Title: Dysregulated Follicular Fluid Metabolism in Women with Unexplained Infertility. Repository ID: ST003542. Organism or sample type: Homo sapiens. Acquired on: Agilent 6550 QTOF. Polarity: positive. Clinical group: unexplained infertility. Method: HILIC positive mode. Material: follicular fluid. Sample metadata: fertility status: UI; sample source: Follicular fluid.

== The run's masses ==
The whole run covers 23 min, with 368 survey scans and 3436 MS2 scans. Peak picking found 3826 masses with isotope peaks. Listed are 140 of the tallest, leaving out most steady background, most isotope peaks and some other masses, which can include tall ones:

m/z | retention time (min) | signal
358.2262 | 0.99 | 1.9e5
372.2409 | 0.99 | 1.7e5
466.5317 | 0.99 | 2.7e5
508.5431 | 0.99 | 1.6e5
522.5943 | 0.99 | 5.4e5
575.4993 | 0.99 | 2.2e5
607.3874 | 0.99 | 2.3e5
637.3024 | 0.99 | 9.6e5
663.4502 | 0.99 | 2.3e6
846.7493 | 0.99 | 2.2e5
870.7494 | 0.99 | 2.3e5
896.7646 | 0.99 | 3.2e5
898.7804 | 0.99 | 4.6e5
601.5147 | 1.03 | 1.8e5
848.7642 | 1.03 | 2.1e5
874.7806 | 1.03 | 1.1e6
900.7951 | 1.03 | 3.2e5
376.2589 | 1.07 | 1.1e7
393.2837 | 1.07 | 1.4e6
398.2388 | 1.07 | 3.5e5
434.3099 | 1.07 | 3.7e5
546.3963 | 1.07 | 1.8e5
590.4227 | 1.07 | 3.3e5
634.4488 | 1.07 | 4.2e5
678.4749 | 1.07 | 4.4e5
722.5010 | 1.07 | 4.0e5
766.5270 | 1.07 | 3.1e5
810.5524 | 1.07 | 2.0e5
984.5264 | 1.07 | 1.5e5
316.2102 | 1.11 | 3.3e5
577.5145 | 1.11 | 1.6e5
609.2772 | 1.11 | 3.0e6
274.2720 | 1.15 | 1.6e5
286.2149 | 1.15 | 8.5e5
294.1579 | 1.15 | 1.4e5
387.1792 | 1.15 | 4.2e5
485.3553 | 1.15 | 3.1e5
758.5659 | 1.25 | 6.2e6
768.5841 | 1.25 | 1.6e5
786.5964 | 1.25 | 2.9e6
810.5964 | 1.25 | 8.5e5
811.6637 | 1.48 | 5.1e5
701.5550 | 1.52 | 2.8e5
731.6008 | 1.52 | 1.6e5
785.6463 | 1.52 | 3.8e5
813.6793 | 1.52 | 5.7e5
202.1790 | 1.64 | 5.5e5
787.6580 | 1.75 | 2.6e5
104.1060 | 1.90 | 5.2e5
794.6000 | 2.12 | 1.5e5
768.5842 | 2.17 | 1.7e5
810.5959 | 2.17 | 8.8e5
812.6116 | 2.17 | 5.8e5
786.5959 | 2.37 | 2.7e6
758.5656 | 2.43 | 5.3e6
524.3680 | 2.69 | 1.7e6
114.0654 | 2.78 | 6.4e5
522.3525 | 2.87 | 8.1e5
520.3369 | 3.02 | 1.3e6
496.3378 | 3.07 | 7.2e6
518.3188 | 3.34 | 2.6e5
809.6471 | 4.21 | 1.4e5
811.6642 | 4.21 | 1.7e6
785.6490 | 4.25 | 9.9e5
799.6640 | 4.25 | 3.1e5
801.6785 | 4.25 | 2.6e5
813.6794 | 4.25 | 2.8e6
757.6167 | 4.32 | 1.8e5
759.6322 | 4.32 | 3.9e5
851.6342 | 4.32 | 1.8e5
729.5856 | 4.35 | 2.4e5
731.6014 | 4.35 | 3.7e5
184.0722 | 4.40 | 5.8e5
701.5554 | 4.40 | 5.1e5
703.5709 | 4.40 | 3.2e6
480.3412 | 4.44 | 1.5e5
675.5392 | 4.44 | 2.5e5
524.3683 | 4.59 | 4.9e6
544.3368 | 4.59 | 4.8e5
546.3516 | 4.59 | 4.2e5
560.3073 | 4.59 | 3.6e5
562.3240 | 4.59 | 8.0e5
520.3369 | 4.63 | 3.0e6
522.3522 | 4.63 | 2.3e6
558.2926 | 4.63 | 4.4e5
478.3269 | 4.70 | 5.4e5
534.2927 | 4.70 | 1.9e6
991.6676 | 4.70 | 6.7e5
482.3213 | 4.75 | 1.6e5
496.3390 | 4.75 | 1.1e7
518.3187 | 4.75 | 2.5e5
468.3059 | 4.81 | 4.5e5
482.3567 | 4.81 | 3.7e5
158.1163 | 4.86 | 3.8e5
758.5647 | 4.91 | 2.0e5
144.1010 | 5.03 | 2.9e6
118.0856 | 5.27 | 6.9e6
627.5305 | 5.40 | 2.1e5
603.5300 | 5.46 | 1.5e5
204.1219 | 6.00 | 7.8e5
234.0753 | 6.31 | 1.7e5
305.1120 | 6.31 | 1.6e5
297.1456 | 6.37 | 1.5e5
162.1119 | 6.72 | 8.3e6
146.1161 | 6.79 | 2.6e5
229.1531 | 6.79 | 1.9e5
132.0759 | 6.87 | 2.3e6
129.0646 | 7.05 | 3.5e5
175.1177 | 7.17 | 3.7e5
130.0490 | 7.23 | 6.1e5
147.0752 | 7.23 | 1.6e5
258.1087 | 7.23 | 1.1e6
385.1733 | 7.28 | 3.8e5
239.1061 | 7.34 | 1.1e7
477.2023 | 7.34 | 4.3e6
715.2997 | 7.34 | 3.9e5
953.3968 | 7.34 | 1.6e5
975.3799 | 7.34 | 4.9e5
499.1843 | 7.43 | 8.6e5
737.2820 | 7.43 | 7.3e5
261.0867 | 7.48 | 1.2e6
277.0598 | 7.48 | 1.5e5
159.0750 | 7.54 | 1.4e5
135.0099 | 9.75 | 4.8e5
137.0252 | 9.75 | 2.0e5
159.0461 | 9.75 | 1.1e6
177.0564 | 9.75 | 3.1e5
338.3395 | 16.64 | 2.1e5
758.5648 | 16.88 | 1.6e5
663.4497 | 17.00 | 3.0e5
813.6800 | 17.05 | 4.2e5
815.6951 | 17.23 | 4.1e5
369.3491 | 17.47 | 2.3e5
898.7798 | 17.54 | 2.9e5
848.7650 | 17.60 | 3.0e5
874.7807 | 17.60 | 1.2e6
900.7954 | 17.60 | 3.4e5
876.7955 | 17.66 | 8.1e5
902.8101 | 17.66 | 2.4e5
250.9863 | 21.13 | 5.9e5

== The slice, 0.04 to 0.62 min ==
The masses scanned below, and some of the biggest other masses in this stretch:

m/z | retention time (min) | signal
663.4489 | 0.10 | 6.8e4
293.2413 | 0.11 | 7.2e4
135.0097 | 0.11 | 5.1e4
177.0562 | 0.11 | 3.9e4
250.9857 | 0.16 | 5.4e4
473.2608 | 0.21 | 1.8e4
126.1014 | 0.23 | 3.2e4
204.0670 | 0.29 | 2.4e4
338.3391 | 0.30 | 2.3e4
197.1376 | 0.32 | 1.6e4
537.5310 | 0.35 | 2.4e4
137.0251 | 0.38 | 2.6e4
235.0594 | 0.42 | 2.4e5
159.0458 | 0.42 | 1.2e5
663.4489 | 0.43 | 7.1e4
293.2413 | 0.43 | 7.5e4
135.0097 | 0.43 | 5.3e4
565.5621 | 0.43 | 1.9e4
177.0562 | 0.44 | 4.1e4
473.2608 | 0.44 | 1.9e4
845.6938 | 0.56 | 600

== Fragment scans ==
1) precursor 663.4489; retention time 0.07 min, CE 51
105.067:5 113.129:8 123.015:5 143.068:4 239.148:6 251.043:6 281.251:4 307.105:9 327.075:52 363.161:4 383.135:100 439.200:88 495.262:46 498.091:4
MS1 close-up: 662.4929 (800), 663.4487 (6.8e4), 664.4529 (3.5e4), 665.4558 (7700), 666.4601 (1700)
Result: Ion formula C42H64O4P+; adduct and structure open. Likely class: Organic phosphoric acids and derivatives.
Peaks: 327.075 = C18H16O4P+; 439.200 = C26H32O4P+; 495.262 = C30H40O4P+ (loss of C12H24)

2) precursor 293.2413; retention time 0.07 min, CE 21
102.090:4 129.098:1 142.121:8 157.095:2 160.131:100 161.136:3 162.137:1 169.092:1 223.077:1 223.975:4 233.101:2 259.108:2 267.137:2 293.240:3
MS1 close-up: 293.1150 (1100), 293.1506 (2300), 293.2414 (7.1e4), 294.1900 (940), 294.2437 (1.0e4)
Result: [M+H]+ of C14H32N2O4; best candidate, uncertain: Edetol, CC(O)CN(CCN(CC(C)O)CC(C)O)CC(C)O. This spectrum alone may not be enough to confirm it.
Candidates for C14H32N2O4 [M+H]+, with the chance of each: Edetol, CC(O)CN(CCN(CC(C)O)CC(C)O)CC(C)O 61%; none of these 39%
Peaks: 142.121 = C8H16NO+; 160.131 = C8H18NO2+ (loss of C6H15NO2); 293.240 = C14H33N2O4+ precursor

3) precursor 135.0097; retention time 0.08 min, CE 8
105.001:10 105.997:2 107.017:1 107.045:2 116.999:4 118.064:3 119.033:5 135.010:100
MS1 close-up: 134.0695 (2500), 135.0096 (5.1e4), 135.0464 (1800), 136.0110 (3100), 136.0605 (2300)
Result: Precursor loses H2O to 116.999.

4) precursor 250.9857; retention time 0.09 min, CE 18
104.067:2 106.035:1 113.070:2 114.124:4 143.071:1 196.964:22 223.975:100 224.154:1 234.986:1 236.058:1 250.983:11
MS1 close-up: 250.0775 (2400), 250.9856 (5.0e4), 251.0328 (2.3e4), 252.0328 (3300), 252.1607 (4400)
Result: Likely inorganic or metal-containing ion. This scan alone may not settle the call.

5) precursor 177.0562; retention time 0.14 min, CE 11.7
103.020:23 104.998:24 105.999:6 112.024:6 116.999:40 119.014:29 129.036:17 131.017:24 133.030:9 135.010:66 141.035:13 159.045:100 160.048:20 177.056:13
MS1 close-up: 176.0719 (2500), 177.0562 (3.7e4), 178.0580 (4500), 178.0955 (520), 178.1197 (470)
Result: Reads as aluminium adduct ion (AlC5H12NO4+).

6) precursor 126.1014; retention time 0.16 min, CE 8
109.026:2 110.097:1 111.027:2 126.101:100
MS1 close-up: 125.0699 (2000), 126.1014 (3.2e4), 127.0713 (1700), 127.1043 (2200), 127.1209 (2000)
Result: Best ion formula, uncertain: C6H12N3+.

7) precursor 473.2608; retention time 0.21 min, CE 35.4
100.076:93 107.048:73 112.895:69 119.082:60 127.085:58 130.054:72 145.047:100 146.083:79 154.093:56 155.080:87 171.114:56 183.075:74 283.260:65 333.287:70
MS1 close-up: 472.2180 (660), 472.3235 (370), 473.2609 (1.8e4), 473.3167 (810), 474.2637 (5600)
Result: Small ions: 155.080 C7H11N2O2+, 107.048 C7H7O+.

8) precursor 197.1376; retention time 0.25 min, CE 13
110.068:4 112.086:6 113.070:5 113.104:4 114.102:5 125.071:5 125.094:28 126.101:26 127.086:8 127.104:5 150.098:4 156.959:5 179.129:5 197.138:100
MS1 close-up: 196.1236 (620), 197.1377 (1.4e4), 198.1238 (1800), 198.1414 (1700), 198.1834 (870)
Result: Formula candidates: C9H17N4O+ 0.71. Top candidate: [M+H]+ of C9H16N4O. If C9H17N4O+: fragment formulas: 127.086 C6H11N2O+, 126.101 C6H12N3+, 114.102 C5H12N3+, 113.070 C5H9N2O+, 112.086 C5H10N3+.

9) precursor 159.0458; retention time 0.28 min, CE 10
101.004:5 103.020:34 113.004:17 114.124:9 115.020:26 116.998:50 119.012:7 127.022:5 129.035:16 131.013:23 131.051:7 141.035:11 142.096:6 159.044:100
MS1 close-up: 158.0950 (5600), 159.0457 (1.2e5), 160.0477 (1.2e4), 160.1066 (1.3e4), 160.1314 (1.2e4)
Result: Precursor loses C2H4 to 131.013, CH2O to 129.035, C3H6 to 116.998, C2H6O to 113.004.

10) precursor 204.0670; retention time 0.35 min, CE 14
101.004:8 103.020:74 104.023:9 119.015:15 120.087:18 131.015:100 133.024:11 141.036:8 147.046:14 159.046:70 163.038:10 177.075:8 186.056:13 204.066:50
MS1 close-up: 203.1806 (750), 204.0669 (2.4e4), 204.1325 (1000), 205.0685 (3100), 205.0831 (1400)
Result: Formula candidates: C8H14NO3S+ 0.90. If C8H14NO3S+: peaks explained: 186.056 C8H12NO2S+, 159.046 C7H11O2S+, 147.046 C6H11O2S+, 141.036 C7H9OS+, 131.015 C5H7O2S+, 119.015 C4H7O2S+, 103.020 C4H7OS+, 101.004 C4H5OS+. Precursor loses H2O to 186.056, CH3NO to 159.046.

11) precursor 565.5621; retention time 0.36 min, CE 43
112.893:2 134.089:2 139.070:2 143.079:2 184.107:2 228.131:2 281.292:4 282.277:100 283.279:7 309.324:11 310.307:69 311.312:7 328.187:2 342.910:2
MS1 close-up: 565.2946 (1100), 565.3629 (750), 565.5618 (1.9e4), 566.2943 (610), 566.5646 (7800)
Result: [M+H]+ of C36H72N2O2; probably N-[2-(hexadecanoylamino)ethyl]octadecanamide, CCCCCCCCCCCCCCCCCC(=O)NCCNC(=O)CCCCCCCCCCCCCCC or a near isomer.
Peaks: 282.277 = C18H36NO+; 309.324 = C20H41N2+; 310.307 = C20H40NO+

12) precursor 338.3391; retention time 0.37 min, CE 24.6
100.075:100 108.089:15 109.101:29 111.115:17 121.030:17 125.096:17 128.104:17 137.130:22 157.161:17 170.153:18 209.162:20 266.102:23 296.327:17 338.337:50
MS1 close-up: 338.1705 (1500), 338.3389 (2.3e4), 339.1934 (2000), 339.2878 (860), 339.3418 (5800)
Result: Best ion formula, uncertain: C22H44NO+.

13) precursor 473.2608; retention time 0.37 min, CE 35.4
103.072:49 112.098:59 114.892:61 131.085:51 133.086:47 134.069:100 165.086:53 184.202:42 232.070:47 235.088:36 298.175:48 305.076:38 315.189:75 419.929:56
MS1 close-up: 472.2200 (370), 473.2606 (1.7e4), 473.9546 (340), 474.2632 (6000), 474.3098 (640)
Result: Small ions: 131.085 C10H11+.

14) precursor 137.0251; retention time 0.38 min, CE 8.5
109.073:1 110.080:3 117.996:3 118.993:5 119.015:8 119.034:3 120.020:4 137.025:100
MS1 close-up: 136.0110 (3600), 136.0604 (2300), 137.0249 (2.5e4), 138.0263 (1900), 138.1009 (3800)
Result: Precursor loses H2O to 119.015.

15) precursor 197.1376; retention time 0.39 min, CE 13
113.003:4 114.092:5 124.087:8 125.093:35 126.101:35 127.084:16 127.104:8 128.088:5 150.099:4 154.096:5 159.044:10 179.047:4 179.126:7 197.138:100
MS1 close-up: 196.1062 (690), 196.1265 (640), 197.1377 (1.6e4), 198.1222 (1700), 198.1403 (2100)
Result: Precursor loses H2O to 179.126. Small ions: 154.096 C7H12N3O+, 126.101 C6H12N3+.

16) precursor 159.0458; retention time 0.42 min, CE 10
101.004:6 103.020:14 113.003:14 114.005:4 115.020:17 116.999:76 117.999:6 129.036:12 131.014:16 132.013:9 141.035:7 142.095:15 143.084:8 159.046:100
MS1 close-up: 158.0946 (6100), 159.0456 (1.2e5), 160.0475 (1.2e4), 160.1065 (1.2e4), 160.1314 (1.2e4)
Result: Formula candidates: C7H11O2S+ 0.80. If C7H11O2S+: peaks explained: 141.035 C7H9OS+, 129.036 C6H9OS+, 116.999 C4H5O2S+, 115.020 C5H7OS+, 103.020 C4H7OS+, 101.004 C4H5OS+. Precursor loses C2H4 to 131.014, CH2O to 129.036, C3H6 to 116.999, C2H6O to 113.003.

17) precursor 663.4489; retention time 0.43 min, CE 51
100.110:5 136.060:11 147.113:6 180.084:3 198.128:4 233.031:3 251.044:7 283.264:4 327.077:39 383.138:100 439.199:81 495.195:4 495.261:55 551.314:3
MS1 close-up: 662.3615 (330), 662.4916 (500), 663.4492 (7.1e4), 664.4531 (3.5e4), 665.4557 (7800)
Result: [M+H]+ of C42H63O4P; probably Tris(2,4-di-tert-butylphenyl)phosphate, CC(C)(C)c1ccc(OP(=O)(Oc2ccc(C(C)(C)C)cc2C(C)(C)C)Oc2ccc(C(C)(C)C)cc2C(C)(C)C)c(C(C)(C)C)c1 or a near isomer.
Candidates for C42H63O4P [M+H]+, with the chance of each: Tris(2,4-di-tert-butylphenyl)phosphate, CC(C)(C)c1ccc(OP(=O)(Oc2ccc(C(C)(C)C)cc2C(C)(C)C)Oc2ccc(C(C)(C)C)cc2C(C)(C)C)c(C(C)(C)C)c1 41%; tris(3,5-ditert-butylphenyl) phosphate, CC(C)(C)c1cc(OP(=O)(Oc2cc(C(C)(C)C)cc(C(C)(C)C)c2)Oc2cc(C(C)(C)C)cc(C(C)(C)C)c2)cc(C(C)(C)C)c1 3%; none of these 56%
Peaks: 251.044 = C12H12O4P+; 383.138 = C22H24O4P+; 439.199 = C26H32O4P+; 495.261 = C30H40O4P+ (loss of C12H24)

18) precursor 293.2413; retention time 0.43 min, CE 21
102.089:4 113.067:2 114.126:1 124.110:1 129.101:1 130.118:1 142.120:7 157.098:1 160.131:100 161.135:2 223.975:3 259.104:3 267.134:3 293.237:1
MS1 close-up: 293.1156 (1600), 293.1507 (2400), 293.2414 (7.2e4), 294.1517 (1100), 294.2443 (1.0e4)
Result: [M+H]+ of C14H32N2O4; best candidate, uncertain: Edetol, CC(O)CN(CCN(CC(C)O)CC(C)O)CC(C)O. This spectrum alone may not be enough to confirm it.
Candidates for C14H32N2O4 [M+H]+, with the chance of each: Edetol, CC(O)CN(CCN(CC(C)O)CC(C)O)CC(C)O 61%; none of these 39%
Peaks: 142.120 = C8H16NO+; 160.131 = C8H18NO2+ (loss of C6H15NO2); 293.237 = C14H33N2O4+ precursor

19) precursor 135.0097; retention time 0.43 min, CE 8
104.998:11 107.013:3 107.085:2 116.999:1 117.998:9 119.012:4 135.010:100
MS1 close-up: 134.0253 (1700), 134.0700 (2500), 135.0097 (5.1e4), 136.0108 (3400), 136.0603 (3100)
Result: Precursor loses H2O to 116.999.

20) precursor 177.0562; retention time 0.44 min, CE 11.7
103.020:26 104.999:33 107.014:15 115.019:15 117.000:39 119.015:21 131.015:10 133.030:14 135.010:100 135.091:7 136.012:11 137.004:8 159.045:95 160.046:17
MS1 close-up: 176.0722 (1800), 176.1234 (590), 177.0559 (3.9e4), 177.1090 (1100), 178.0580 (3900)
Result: Reads as aluminium adduct ion (AlC5H12NO4+).

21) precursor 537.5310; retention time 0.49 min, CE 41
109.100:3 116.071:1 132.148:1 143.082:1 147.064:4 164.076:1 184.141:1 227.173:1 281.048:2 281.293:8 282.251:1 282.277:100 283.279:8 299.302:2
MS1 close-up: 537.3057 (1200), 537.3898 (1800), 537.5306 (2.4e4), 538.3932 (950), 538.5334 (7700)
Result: [M+H]+ of C34H68N2O2; a weak lead is N-[2-(hexadecanoylamino)ethyl]hexadecanamide, CCCCCCCCCCCCCCCC(=O)NCCNC(=O)CCCCCCCCCCCCCCC or something close to it.
Peaks: 281.293 = C18H37N2+; 282.277 = C18H36NO+

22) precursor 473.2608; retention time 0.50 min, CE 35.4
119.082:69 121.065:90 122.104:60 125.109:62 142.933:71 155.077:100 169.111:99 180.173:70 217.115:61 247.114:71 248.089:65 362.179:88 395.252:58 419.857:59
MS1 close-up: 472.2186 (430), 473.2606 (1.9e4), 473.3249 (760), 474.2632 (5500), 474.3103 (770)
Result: Unassigned.

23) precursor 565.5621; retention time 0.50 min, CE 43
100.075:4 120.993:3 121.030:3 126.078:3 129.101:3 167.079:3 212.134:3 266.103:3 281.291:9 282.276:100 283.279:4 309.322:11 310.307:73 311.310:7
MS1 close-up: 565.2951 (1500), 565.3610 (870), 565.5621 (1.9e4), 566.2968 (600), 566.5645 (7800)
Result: [M+H]+ of C36H72N2O2; probably N-[2-(hexadecanoylamino)ethyl]octadecanamide, CCCCCCCCCCCCCCCCCC(=O)NCCNC(=O)CCCCCCCCCCCCCCC or a near isomer.
Peaks: 282.276 = C18H36NO+; 310.307 = C20H40NO+

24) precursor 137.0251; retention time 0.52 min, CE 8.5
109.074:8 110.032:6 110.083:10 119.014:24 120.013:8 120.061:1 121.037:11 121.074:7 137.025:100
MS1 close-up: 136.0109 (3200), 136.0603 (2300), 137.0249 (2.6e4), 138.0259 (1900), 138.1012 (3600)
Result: Best ion formula, uncertain: C4H9O3S+. This scan alone may not settle the call.

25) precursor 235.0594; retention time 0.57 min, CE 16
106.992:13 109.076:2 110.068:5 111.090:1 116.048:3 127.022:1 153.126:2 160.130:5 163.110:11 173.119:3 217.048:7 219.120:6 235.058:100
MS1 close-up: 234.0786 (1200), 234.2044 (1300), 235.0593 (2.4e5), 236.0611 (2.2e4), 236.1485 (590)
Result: Precursor loses H2O to 217.048. Small ions: 116.048 C8H6N+.

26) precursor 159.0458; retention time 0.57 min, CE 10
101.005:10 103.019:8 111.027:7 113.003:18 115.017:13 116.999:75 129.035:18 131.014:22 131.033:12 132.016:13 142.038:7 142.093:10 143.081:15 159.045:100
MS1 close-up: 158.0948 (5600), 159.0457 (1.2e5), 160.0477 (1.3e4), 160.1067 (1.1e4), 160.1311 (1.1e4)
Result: Formula candidates: C7H11O2S+ 0.38. Precursor loses C2H4 to 131.014, CH2O to 129.035, C3H6 to 116.999.

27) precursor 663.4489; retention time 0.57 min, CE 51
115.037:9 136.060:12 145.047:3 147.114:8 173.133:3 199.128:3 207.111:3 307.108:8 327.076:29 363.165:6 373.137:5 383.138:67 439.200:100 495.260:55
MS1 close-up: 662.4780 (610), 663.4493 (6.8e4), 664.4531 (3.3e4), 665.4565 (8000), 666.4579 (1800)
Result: [M+H]+ of C42H63O4P; probably Tris(2,4-di-tert-butylphenyl)phosphate, CC(C)(C)c1ccc(OP(=O)(Oc2ccc(C(C)(C)C)cc2C(C)(C)C)Oc2ccc(C(C)(C)C)cc2C(C)(C)C)c(C(C)(C)C)c1 or a near isomer.
Candidates for C42H63O4P [M+H]+, with the chance of each: Tris(2,4-di-tert-butylphenyl)phosphate, CC(C)(C)c1ccc(OP(=O)(Oc2ccc(C(C)(C)C)cc2C(C)(C)C)Oc2ccc(C(C)(C)C)cc2C(C)(C)C)c(C(C)(C)C)c1 41%; tris(3,5-ditert-butylphenyl) phosphate, CC(C)(C)c1cc(OP(=O)(Oc2cc(C(C)(C)C)cc(C(C)(C)C)c2)Oc2cc(C(C)(C)C)cc(C(C)(C)C)c2)cc(C(C)(C)C)c1 3%; none of these 56%
Peaks: 307.108 = C23H15O+; 327.076 = C18H16O4P+; 383.138 = C22H24O4P+; 439.200 = C26H32O4P+; 495.260 = C30H40O4P+ (loss of C12H24)

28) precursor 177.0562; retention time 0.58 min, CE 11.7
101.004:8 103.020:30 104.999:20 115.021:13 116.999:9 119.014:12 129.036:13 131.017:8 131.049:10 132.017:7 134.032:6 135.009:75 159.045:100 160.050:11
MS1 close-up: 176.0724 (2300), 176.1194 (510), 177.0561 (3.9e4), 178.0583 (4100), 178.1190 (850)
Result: Reads as aluminium adduct ion (AlC5H12NO4+).

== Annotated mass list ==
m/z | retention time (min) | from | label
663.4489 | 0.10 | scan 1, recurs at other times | C42H64O4P+ (perhaps background, or a peak's tail)
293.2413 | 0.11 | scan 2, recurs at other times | tentatively Edetol, C14H32N2O4 [M+H]+, usually a lab contaminant (perhaps background, or a peak's tail)
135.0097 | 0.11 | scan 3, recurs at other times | not assigned (perhaps background, or a peak's tail)
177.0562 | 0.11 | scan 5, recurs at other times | probably an aluminium adduct ion (perhaps background, or a peak's tail)
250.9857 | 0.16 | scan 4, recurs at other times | probably an inorganic or metal-containing ion (perhaps background, or a peak's tail)
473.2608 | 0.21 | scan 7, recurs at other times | not assigned (perhaps background, or a peak's tail)
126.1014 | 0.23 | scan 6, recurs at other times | tentatively C6H12N3+ (perhaps background, or a peak's tail)
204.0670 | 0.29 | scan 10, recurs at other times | not assigned (perhaps background, or a peak's tail)
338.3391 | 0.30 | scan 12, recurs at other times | tentatively C22H44NO+ (perhaps background, or a peak's tail)
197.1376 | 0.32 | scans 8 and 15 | not assigned
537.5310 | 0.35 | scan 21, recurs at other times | tentatively N-[2-(hexadecanoylamino)ethyl]hexadecanamide or an isomer, C34H68N2O2 [M+H]+, usually a lab contaminant (perhaps background, or a peak's tail)
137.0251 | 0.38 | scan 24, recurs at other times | tentatively C4H9O3S+ (perhaps background, or a peak's tail)
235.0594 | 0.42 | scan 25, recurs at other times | not assigned (perhaps background, or a peak's tail)
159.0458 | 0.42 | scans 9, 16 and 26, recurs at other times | not assigned (perhaps background, or a peak's tail)
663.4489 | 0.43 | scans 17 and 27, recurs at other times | likely Tris(2,4-di-tert-butylphenyl)phosphate or an isomer, C42H63O4P [M+H]+, usually a lab contaminant (perhaps background, or a peak's tail)
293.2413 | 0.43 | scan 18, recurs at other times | tentatively Edetol, C14H32N2O4 [M+H]+, usually a lab contaminant (perhaps background, or a peak's tail)
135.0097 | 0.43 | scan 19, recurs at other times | not assigned (perhaps background, or a peak's tail)
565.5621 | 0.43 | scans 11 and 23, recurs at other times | likely N-[2-(hexadecanoylamino)ethyl]octadecanamide or an isomer, C36H72N2O2 [M+H]+, usually a lab contaminant (perhaps background, or a peak's tail)
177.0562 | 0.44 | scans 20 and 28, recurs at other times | probably an aluminium adduct ion (perhaps background, or a peak's tail)
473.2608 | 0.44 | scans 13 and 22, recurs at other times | not assigned (perhaps background, or a peak's tail)
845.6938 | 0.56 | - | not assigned